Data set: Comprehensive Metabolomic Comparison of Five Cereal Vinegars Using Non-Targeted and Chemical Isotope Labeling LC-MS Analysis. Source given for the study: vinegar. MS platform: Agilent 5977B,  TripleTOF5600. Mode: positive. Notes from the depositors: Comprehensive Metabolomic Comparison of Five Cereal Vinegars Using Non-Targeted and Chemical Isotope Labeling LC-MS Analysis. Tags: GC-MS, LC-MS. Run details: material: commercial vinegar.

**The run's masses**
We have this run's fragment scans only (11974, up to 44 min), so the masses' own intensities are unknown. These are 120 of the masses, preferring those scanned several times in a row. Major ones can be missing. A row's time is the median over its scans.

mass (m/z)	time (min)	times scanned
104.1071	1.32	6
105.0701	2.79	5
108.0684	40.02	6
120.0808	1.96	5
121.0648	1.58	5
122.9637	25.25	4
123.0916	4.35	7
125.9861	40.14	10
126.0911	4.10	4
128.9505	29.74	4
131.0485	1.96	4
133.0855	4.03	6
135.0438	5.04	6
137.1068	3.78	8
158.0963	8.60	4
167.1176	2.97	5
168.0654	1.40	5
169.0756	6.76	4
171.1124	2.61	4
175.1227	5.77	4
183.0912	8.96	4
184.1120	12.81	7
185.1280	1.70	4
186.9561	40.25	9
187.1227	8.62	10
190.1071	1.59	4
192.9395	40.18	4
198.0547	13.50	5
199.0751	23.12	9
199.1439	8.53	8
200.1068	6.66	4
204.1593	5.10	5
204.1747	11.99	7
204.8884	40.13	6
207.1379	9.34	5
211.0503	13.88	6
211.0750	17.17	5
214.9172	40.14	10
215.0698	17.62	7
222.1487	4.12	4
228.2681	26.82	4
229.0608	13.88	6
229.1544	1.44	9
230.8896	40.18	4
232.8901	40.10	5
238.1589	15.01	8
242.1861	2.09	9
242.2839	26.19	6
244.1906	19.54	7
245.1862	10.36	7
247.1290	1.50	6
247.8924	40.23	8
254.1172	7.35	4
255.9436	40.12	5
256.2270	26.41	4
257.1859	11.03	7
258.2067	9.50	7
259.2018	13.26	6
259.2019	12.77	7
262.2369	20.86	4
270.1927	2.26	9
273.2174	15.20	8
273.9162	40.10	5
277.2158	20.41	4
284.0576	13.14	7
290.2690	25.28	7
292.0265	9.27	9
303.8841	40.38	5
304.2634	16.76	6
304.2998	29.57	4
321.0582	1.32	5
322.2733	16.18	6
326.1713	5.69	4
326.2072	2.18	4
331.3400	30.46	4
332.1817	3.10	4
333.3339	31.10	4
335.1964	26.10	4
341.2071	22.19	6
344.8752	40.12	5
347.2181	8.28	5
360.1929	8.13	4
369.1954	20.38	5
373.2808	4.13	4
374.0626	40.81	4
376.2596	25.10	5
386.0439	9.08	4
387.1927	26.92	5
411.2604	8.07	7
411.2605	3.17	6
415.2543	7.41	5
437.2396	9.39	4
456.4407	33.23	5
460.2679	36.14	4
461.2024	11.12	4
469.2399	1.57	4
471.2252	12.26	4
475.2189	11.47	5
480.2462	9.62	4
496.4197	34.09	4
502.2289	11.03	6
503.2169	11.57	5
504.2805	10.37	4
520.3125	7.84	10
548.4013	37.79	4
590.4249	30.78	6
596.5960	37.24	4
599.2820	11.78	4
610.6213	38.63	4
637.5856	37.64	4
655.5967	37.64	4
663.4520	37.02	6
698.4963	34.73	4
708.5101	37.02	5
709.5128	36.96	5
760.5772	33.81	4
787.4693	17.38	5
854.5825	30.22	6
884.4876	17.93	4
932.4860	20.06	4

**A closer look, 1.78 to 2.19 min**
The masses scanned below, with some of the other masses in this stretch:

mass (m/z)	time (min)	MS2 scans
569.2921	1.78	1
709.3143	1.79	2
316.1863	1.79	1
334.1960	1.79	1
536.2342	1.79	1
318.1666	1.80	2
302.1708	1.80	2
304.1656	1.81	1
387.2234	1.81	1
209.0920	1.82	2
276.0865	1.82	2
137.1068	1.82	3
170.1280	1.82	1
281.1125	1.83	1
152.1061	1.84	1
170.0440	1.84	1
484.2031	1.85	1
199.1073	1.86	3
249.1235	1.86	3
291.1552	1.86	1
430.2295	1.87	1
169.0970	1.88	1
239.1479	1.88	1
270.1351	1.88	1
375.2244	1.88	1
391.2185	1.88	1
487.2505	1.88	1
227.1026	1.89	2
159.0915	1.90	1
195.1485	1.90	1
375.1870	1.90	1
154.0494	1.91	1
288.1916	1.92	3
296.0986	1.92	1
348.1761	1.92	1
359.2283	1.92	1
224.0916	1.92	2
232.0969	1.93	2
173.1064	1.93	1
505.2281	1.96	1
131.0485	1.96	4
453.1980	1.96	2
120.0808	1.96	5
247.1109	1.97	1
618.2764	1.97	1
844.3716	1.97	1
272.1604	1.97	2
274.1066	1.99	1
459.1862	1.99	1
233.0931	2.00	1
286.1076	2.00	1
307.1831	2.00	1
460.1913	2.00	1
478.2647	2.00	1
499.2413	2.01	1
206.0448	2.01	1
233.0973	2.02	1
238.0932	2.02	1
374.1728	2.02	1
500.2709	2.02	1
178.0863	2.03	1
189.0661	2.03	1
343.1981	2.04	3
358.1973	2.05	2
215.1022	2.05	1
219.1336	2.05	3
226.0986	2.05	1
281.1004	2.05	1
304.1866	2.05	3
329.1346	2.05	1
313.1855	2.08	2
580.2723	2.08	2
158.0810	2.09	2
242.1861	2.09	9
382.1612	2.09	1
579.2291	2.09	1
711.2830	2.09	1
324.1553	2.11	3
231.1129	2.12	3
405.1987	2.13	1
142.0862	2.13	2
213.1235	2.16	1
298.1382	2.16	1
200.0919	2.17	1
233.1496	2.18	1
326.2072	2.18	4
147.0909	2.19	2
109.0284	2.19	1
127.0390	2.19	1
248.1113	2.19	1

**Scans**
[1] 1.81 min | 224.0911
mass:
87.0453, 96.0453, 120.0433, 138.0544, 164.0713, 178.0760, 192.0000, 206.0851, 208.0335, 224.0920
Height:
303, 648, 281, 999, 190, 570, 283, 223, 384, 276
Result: Best ion formula, uncertain: C11H14NO4+. This spectrum alone may not be enough to confirm it. Confidence 0.69.
Peak assignments:
224.0920 C11H14NO4+ precursor
164.0713 C9H10NO2+ (C2H4O2 lost)
138.0544 C7H8NO2+ (C4H6O2 lost)
96.0453 C5H6NO+
87.0453 C4H7O2+

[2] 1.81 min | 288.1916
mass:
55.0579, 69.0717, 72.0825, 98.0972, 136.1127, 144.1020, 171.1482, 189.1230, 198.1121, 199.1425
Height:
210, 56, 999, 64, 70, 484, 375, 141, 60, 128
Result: Best ion formula, uncertain: C13H26N3O4+. Much of the strong signal is not assigned to this ion.

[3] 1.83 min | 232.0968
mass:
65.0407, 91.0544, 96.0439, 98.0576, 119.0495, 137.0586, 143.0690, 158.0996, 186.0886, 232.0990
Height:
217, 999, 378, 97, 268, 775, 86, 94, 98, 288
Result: Best ion formula, uncertain: C13H14NO3+. Another ion of the same compound would help confirm this. Confidence 0.78.
Peak assignments:
232.0990 C13H14NO3+ precursor
119.0495 C8H7O+
96.0439 C5H6NO+
91.0544 C7H7+

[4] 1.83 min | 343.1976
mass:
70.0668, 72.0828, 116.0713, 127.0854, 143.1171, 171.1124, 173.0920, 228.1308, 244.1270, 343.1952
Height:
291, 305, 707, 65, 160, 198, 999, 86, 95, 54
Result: Best ion formula, uncertain: C15H27N4O5+. This spectrum alone may not be enough to confirm it. Confidence 0.69.
Peak assignments:
343.1952 C15H27N4O5+ precursor
173.0920 C7H13N2O3+
171.1124 C8H15N2O2+
143.1171 C7H15N2O+
116.0713 C5H10NO2+

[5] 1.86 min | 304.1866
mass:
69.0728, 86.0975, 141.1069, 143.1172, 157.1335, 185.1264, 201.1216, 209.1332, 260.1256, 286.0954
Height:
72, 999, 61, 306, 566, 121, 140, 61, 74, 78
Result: Best ion formula, uncertain: C13H26N3O5+. This spectrum alone may not be enough to confirm it. Confidence 0.50.
Peak assignments:
260.1256 C10H18N3O5+ (C3H8 lost)
157.1335 C8H17N2O+
143.1172 C7H15N2O+
86.0975 C5H12N+

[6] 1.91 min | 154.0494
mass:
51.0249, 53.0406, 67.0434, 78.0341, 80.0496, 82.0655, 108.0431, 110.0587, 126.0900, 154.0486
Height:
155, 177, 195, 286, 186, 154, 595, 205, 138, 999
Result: Mass differences fit C2H2O3 to 80.0496. Low-mass fragments fit 82.0655 C5H8N+, 80.0496 C5H6N+, 78.0341 C5H4N+.

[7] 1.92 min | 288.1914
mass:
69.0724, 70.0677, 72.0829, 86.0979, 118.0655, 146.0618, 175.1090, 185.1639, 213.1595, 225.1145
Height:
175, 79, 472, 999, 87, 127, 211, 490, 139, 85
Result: Mass differences fit C2H5NO2 to 213.1595.

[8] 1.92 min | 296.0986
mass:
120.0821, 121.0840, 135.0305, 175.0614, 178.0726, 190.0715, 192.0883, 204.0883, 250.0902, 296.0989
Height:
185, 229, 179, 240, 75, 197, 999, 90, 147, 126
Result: Likely formula C11H13N5O5 ([M+H]+, ion C11H14N5O5+). Confidence 0.89.
Peak assignments:
296.0989 C11H14N5O5+ precursor
178.0726 C7H8N5O+
135.0305 C5H3N4O+

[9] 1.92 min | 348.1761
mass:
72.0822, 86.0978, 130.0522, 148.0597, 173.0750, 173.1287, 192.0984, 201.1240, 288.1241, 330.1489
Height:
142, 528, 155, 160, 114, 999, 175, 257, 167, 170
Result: Tentatively Ser-Ile-Glu, CCC(C)C(NC(=O)C(N)CO)C(=O)NC(CCC(=O)O)C(=O)O or a related isomer (C14H25N3O7, [M+H]+). Confidence 0.51.
Peak assignments:
201.1240 C9H17N2O3+
192.0984 C6H14N3O4+
173.1287 C8H17N2O2+
148.0597 C5H10NO4+
130.0522 C8H6N2+•
Ranked candidates for C14H25N3O7 [M+H]+:
Ser-Ile-Glu, CCC(C)C(NC(=O)C(N)CO)C(=O)NC(CCC(=O)O)C(=O)O 8%
Ser-Leu-Glu, CC(C)CC(NC(=O)C(N)CO)C(=O)NC(CCC(=O)O)C(=O)O 6%
other 86%

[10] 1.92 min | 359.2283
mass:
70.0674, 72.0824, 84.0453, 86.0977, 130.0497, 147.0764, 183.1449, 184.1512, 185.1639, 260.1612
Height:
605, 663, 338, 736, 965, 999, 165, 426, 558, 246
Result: Best ion formula, uncertain: C16H31N4O5+. This spectrum alone may not be enough to confirm it.

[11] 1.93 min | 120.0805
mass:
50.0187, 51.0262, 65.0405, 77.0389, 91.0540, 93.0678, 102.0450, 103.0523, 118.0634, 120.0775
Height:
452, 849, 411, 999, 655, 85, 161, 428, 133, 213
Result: Best ion formula, uncertain: C8H10N+. May be an in-source fragment.

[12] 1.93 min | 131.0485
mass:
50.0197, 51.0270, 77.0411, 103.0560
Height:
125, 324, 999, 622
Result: Best ion formula, uncertain: C9H7O+. This spectrum alone may not be enough to confirm it. Much of the strong signal is not assigned to this ion.

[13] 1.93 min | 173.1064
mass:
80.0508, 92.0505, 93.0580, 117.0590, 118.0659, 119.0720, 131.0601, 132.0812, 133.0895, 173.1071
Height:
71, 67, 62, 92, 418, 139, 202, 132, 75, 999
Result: Ion formula C11H13N2+; adduct and structure open. Confidence 0.97.
Peak assignments:
173.1071 C11H13N2+ precursor
133.0895 C9H11N+•
132.0812 C9H10N+ (C2H3N lost)
131.0601 C8H7N2+ (C3H6 lost)
118.0659 C8H8N+ (C3H5N lost)
93.0580 C6H7N+•
92.0505 C6H6N+ (C5H7N lost)

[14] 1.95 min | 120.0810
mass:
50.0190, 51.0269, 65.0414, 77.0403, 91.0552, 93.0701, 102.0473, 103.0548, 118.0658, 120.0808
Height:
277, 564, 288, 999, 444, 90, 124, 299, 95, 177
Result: Ion formula C8H10N+; adduct and structure open. May be an in-source fragment. Much of the strong signal is not assigned to this ion.

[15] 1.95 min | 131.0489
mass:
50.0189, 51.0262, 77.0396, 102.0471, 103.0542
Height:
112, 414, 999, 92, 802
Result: Ion formula C9H7O+; adduct and structure open. Confidence 0.99.
Peak assignments:
103.0542 C8H7+ (CO lost)
77.0396 C6H5+ (C3H2O lost)

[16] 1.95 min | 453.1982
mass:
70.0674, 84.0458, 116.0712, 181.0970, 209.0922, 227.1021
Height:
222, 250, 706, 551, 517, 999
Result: Ion formula C20H29N4O8+; adduct and structure open. Confidence 0.93.
Peak assignments:
227.1021 C10H15N2O4+
209.0922 C10H13N2O3+
181.0970 C9H13N2O2+
116.0712 C5H10NO2+

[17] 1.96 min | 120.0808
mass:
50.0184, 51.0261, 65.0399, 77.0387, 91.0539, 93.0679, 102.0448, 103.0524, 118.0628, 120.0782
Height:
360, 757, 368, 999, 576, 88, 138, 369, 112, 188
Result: Best ion formula, uncertain: C8H10N+. May be an in-source fragment.

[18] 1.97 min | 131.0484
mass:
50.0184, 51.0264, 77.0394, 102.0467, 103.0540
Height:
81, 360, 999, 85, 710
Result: Ion formula C9H7O+; adduct and structure open. Confidence 0.99.
Peak assignments:
103.0540 C8H7+ (CO lost)
77.0394 C6H5+ (C3H2O lost)

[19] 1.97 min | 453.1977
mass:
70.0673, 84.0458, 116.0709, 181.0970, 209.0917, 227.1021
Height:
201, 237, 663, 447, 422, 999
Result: Ion formula C20H29N4O8+; adduct and structure open. Confidence 0.93.
Peak assignments:
227.1021 C10H15N2O4+
209.0917 C10H13N2O3+
181.0970 C9H13N2O2+
116.0709 C5H10NO2+

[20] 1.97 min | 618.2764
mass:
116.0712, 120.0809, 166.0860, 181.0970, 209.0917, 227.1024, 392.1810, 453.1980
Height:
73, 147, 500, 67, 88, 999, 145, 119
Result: Likely formula C29H39N5O10 ([M+H]+, ion C29H40N5O10+). Confidence 0.95. Class: Polypeptides.
Peak assignments:
453.1980 C20H29N4O8+
392.1810 C19H26N3O6+
227.1024 C10H15N2O4+
209.0917 C10H13N2O3+
181.0970 C9H13N2O2+
166.0860 C9H12NO2+
120.0809 C8H10N+
116.0712 C5H10NO2+
Ranked candidates for C29H39N5O10 [M+H]+:
NC(CCC(=O)O)C(=O)N1CCCC1C(=O)N1CCCC1C(=O)NC(CCC(=O)O)C(=O)NC(Cc1ccccc1)C(=O)O (in silico) 17%
other 83%

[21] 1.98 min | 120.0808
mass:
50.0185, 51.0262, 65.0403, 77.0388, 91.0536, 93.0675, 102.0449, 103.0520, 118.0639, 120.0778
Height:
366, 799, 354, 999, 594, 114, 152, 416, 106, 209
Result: Best ion formula, uncertain: C8H10N+. May be an in-source fragment.

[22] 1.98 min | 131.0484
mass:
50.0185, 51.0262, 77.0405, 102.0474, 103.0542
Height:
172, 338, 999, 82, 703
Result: Best ion formula, uncertain: C9H7O+. This spectrum alone may not be enough to confirm it. Much of the strong signal is not assigned to this ion.

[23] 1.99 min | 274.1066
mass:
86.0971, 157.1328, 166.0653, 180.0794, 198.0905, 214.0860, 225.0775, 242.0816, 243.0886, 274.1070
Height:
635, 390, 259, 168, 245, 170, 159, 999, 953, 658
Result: Likely formula C15H15NO4 ([M+H]+, ion C15H16NO4+). Confidence 0.76.
Peak assignments:
274.1070 C15H16NO4+ precursor
243.0886 C14H13NO3+•
242.0816 C14H12NO3+ (CH4O lost)
225.0775 C14H11NO2+•
214.0860 C13H12NO2+ (C2H4O2 lost)
198.0905 C13H12NO+ (C2H4O3 lost)
180.0794 C10H12O3+•
166.0653 C12H8N+

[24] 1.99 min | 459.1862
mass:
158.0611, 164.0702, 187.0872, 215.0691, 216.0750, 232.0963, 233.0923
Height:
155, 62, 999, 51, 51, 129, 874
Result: Ranked ion formulas (unconfirmed): C22H27N4O7+, score 0.15.

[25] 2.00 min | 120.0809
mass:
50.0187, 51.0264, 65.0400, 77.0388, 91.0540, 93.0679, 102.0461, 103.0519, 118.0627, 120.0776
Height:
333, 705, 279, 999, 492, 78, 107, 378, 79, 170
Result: Best ion formula, uncertain: C8H10N+. May be an in-source fragment.

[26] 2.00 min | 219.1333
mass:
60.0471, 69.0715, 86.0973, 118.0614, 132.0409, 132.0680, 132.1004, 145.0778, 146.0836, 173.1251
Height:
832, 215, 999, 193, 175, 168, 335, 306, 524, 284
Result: Ion formula C9H19N2O4+; adduct and structure open. A better scan would help confirm this.

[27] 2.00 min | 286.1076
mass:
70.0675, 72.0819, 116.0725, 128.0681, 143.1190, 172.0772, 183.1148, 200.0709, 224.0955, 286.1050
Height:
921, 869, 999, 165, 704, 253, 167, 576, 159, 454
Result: Low-mass fragments fit 143.1190 C7H15N2O+, 72.0819 C4H10N+.

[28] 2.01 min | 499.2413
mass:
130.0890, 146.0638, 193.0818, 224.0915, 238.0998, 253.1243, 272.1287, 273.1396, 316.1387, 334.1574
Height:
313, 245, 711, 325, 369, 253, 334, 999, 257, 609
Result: Unassigned.

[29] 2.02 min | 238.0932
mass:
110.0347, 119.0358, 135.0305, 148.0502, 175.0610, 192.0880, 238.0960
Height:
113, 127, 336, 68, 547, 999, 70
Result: Likely formula C9H11N5O3 ([M+H]+, ion C9H12N5O3+). Confidence 0.98. Class: Imidazopyrimidines.
Peak assignments:
238.0960 C9H12N5O3+ precursor
192.0880 C8H10N5O+ (CH2O2 lost)
175.0610 C8H7N4O+ (CH5NO2 lost)
148.0502 C7H6N3O+ (C2H6N2O2 lost)
135.0305 C5H3N4O+
119.0358 C5H3N4+
110.0347 C4H4N3O+
Ranked candidates for C9H11N5O3 [M+H]+:
2-[(6-oxo-1,7-dihydropurin-2-yl)amino]butanoic acid, CCC(Nc1nc2nc[nH]c2c(=O)[nH]1)C(=O)O 45%
Sepiapterin, CC(O)C(=O)C1=Nc2c([nH]c(N)nc2=O)NC1 10%
CC1(O)Nc2nc3nc[nH]c3c(=O)n2C1(C)O 6%
other 39%

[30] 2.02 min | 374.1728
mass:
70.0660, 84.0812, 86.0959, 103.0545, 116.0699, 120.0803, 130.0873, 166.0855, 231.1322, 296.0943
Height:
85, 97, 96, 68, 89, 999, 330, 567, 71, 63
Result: Low-mass fragments fit 130.0873 C6H12NO2+, 116.0699 C5H10NO2+, 103.0545 C8H7+, 86.0959 C5H12N+, 84.0812 C5H10N+, 70.0660 C4H8N+.

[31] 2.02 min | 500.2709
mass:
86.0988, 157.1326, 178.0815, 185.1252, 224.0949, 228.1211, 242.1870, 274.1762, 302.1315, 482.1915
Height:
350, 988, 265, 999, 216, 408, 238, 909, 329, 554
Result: Unassigned.

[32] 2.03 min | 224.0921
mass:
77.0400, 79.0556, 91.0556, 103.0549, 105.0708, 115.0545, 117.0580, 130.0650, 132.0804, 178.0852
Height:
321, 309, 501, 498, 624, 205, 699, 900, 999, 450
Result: Ion formula C11H14NO4+; adduct and structure open. Confidence 1.00.
Peak assignments:
132.0804 C9H10N+ (C2H4O4 lost)
130.0650 C9H8N+ (C2H6O4 lost)
117.0580 C8H7N+•
115.0545 C9H7+
105.0708 C8H9+
103.0549 C8H7+

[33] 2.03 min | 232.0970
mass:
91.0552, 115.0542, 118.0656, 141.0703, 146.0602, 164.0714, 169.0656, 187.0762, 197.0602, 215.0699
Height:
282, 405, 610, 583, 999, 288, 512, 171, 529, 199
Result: Ion formula C13H14NO3+; adduct and structure open. Confidence 1.00. Class: Tetrahydroisoquinolines.
Peak assignments:
215.0699 C13H11O3+ (NH3 lost)
197.0602 C13H9O2+ (H2O + NH3 lost)
187.0762 C12H11O2+ (CH3NO lost)
169.0656 C12H9O+ (CH5NO2 lost)
164.0714 C9H10NO2+ (C4H4O lost)
146.0602 C9H8NO+ (C4H6O2 lost)
141.0703 C11H9+ (C2H5NO3 lost)
118.0656 C8H8N+
115.0542 C9H7+
91.0552 C7H7+

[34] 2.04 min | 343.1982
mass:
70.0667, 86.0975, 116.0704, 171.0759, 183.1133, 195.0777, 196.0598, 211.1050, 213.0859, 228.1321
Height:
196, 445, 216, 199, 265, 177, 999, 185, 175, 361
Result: Tentatively Leu-Asn-Pro, CC(C)CC(N)C(=O)NC(CC(N)=O)C(=O)N1CCCC1C(=O)O or a related isomer (C15H26N4O5, [M+H]+). Confidence 0.51. Class: Polypeptides.
Peak assignments:
213.0859 C9H13N2O4+
211.1050 C5H15N4O5+
196.0598 C9H10NO4+
195.0777 C9H11N2O3+
183.1133 C9H15N2O2+
171.0759 C7H11N2O3+
116.0704 C5H10NO2+
86.0975 C5H12N+

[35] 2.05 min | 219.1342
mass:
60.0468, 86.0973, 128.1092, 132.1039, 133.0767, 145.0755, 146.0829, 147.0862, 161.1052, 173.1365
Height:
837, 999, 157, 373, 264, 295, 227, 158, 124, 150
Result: Tentatively Serylleucine, CC(C)CC(NC(=O)C(N)CO)C(=O)O or a related isomer (C9H18N2O4, [M+H]+).

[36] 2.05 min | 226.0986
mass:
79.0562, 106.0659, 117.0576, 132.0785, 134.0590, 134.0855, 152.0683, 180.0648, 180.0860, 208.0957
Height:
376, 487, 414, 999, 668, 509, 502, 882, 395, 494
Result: Best ion formula, uncertain: C11H14NO4+. What was isolated is the M+2 isotope of that ion.

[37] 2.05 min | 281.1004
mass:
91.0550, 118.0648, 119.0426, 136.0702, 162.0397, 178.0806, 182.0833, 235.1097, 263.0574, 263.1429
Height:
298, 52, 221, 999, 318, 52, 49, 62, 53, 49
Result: Low-mass fragments fit 118.0648 C8H8N+, 91.0550 C7H7+.

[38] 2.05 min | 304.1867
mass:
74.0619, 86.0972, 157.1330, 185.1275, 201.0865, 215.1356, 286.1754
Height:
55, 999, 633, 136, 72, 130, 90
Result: Likely formula C13H25N3O5 ([M+H]+, ion C13H26N3O5+). Confidence 0.97. Class: Polypeptides.
Peak assignments:
286.1754 C13H24N3O4+ (H2O lost)
201.0865 C8H13N2O4+
185.1275 C9H17N2O2+
157.1330 C8H17N2O+
86.0972 C5H12N+

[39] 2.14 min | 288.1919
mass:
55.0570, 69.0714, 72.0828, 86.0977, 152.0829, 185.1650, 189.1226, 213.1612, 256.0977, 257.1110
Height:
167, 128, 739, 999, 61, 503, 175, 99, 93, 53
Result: Best ion formula, uncertain: C13H26N3O4+. This spectrum alone may not be enough to confirm it.

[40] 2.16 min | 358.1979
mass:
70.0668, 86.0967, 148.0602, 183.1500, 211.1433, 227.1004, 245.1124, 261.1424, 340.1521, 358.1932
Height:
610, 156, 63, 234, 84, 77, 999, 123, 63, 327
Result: Tentatively Ile-Pro-Glu, CCC(C)C(N)C(=O)N1CCCC1C(=O)NC(CCC(=O)O)C(=O)O or a related isomer (C16H27N3O6, [M+H]+). Confidence 0.52.
Peak assignments:
245.1124 C10H17N2O5+
211.1433 C11H19N2O2+
183.1500 C10H19N2O+
148.0602 C5H10NO4+
86.0967 C5H12N+
Ranked candidates for C16H27N3O6 [M+H]+:
Ile-Pro-Glu, CCC(C)C(N)C(=O)N1CCCC1C(=O)NC(CCC(=O)O)C(=O)O 13%
Leu-Pro-Glu, CC(C)CC(N)C(=O)N1CCCC1C(=O)NC(CCC(=O)O)C(=O)O 10%
other 77%

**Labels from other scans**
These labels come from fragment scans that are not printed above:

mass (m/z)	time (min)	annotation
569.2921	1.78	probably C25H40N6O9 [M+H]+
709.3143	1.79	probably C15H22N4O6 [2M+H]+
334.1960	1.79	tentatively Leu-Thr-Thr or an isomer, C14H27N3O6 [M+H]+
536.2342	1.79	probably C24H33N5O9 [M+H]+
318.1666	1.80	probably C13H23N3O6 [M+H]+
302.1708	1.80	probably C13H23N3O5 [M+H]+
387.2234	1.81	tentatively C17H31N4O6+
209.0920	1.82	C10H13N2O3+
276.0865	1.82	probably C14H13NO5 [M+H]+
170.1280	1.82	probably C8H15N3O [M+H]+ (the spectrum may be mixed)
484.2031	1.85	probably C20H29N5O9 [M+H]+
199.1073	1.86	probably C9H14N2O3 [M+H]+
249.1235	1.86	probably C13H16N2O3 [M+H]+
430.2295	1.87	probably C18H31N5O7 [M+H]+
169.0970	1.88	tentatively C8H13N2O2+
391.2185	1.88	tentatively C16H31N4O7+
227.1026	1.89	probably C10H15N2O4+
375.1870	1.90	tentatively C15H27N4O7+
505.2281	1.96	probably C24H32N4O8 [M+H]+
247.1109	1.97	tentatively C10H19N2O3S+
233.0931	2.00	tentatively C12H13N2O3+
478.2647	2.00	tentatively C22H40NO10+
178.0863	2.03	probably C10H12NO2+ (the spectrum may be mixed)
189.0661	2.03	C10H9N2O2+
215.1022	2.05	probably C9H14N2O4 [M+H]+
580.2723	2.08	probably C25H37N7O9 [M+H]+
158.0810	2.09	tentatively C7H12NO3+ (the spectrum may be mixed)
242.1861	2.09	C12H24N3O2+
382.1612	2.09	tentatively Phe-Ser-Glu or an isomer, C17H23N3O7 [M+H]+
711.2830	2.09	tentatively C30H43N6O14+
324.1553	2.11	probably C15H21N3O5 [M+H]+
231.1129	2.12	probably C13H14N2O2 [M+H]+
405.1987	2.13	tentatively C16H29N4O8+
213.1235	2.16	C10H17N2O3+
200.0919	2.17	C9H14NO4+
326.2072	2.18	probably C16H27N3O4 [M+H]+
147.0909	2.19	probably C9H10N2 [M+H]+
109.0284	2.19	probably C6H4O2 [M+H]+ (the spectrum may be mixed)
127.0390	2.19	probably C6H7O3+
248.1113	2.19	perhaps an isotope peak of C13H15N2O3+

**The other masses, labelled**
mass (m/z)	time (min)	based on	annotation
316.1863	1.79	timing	probably [M+H-H2O]+ of the molecule that gives 334.1960 (tentatively Leu-Thr-Thr or an isomer)
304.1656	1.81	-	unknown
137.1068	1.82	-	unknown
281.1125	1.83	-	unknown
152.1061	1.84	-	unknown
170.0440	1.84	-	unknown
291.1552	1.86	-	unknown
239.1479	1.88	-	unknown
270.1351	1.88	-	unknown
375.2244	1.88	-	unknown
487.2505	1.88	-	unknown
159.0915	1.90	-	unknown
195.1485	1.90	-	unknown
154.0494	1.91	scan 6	unknown
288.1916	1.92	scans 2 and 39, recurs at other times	tentatively C13H26N3O4+ (the spectrum may be mixed) (perhaps background, or a peak's tail)
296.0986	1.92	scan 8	probably C11H13N5O5 [M+H]+
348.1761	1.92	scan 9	tentatively Ser-Ile-Glu or an isomer, C14H25N3O7 [M+H]+
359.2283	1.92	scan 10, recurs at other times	tentatively C16H31N4O5+ (perhaps background, or a peak's tail)
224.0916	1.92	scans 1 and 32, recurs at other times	tentatively C11H14NO4+ (perhaps background, or a peak's tail)
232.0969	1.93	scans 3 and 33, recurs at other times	tentatively C13H14NO3+ (perhaps background, or a peak's tail)
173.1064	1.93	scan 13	C11H13N2+
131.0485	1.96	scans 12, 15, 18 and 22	tentatively C9H7O+ (the spectrum may be mixed)
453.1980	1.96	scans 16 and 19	C20H29N4O8+
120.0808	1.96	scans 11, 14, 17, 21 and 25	tentatively C8H10N+
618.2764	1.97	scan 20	probably C29H39N5O10 [M+H]+
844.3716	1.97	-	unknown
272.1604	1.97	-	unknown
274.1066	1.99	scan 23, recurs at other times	probably C15H15NO4 [M+H]+ (perhaps background, or a peak's tail)
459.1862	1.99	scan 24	unknown
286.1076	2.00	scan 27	unknown
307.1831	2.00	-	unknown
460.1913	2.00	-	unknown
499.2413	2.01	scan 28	unknown
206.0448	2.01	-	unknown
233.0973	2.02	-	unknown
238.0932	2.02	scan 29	probably C9H11N5O3 [M+H]+
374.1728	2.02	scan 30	unknown
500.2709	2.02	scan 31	unknown
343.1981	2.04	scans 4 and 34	tentatively Leu-Asn-Pro or an isomer, C15H26N4O5 [M+H]+
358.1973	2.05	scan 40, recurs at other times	tentatively Ile-Pro-Glu or an isomer, C16H27N3O6 [M+H]+ (perhaps background, or a peak's tail)
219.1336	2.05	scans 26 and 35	tentatively Serylleucine or an isomer, C9H18N2O4 [M+H]+
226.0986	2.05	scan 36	perhaps an isotope peak of C11H14NO4+
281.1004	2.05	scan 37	unknown
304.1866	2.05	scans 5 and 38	probably C13H25N3O5 [M+H]+
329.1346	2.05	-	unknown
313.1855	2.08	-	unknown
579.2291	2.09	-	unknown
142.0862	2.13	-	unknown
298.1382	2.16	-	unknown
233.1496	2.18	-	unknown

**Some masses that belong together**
- At 1.79 min, 2 masses probably come from one molecule, tentatively Leu-Thr-Thr or an isomer (C14H27N3O6): 334.1960 [M+H]+ and 316.1863 [M+H-H2O]+.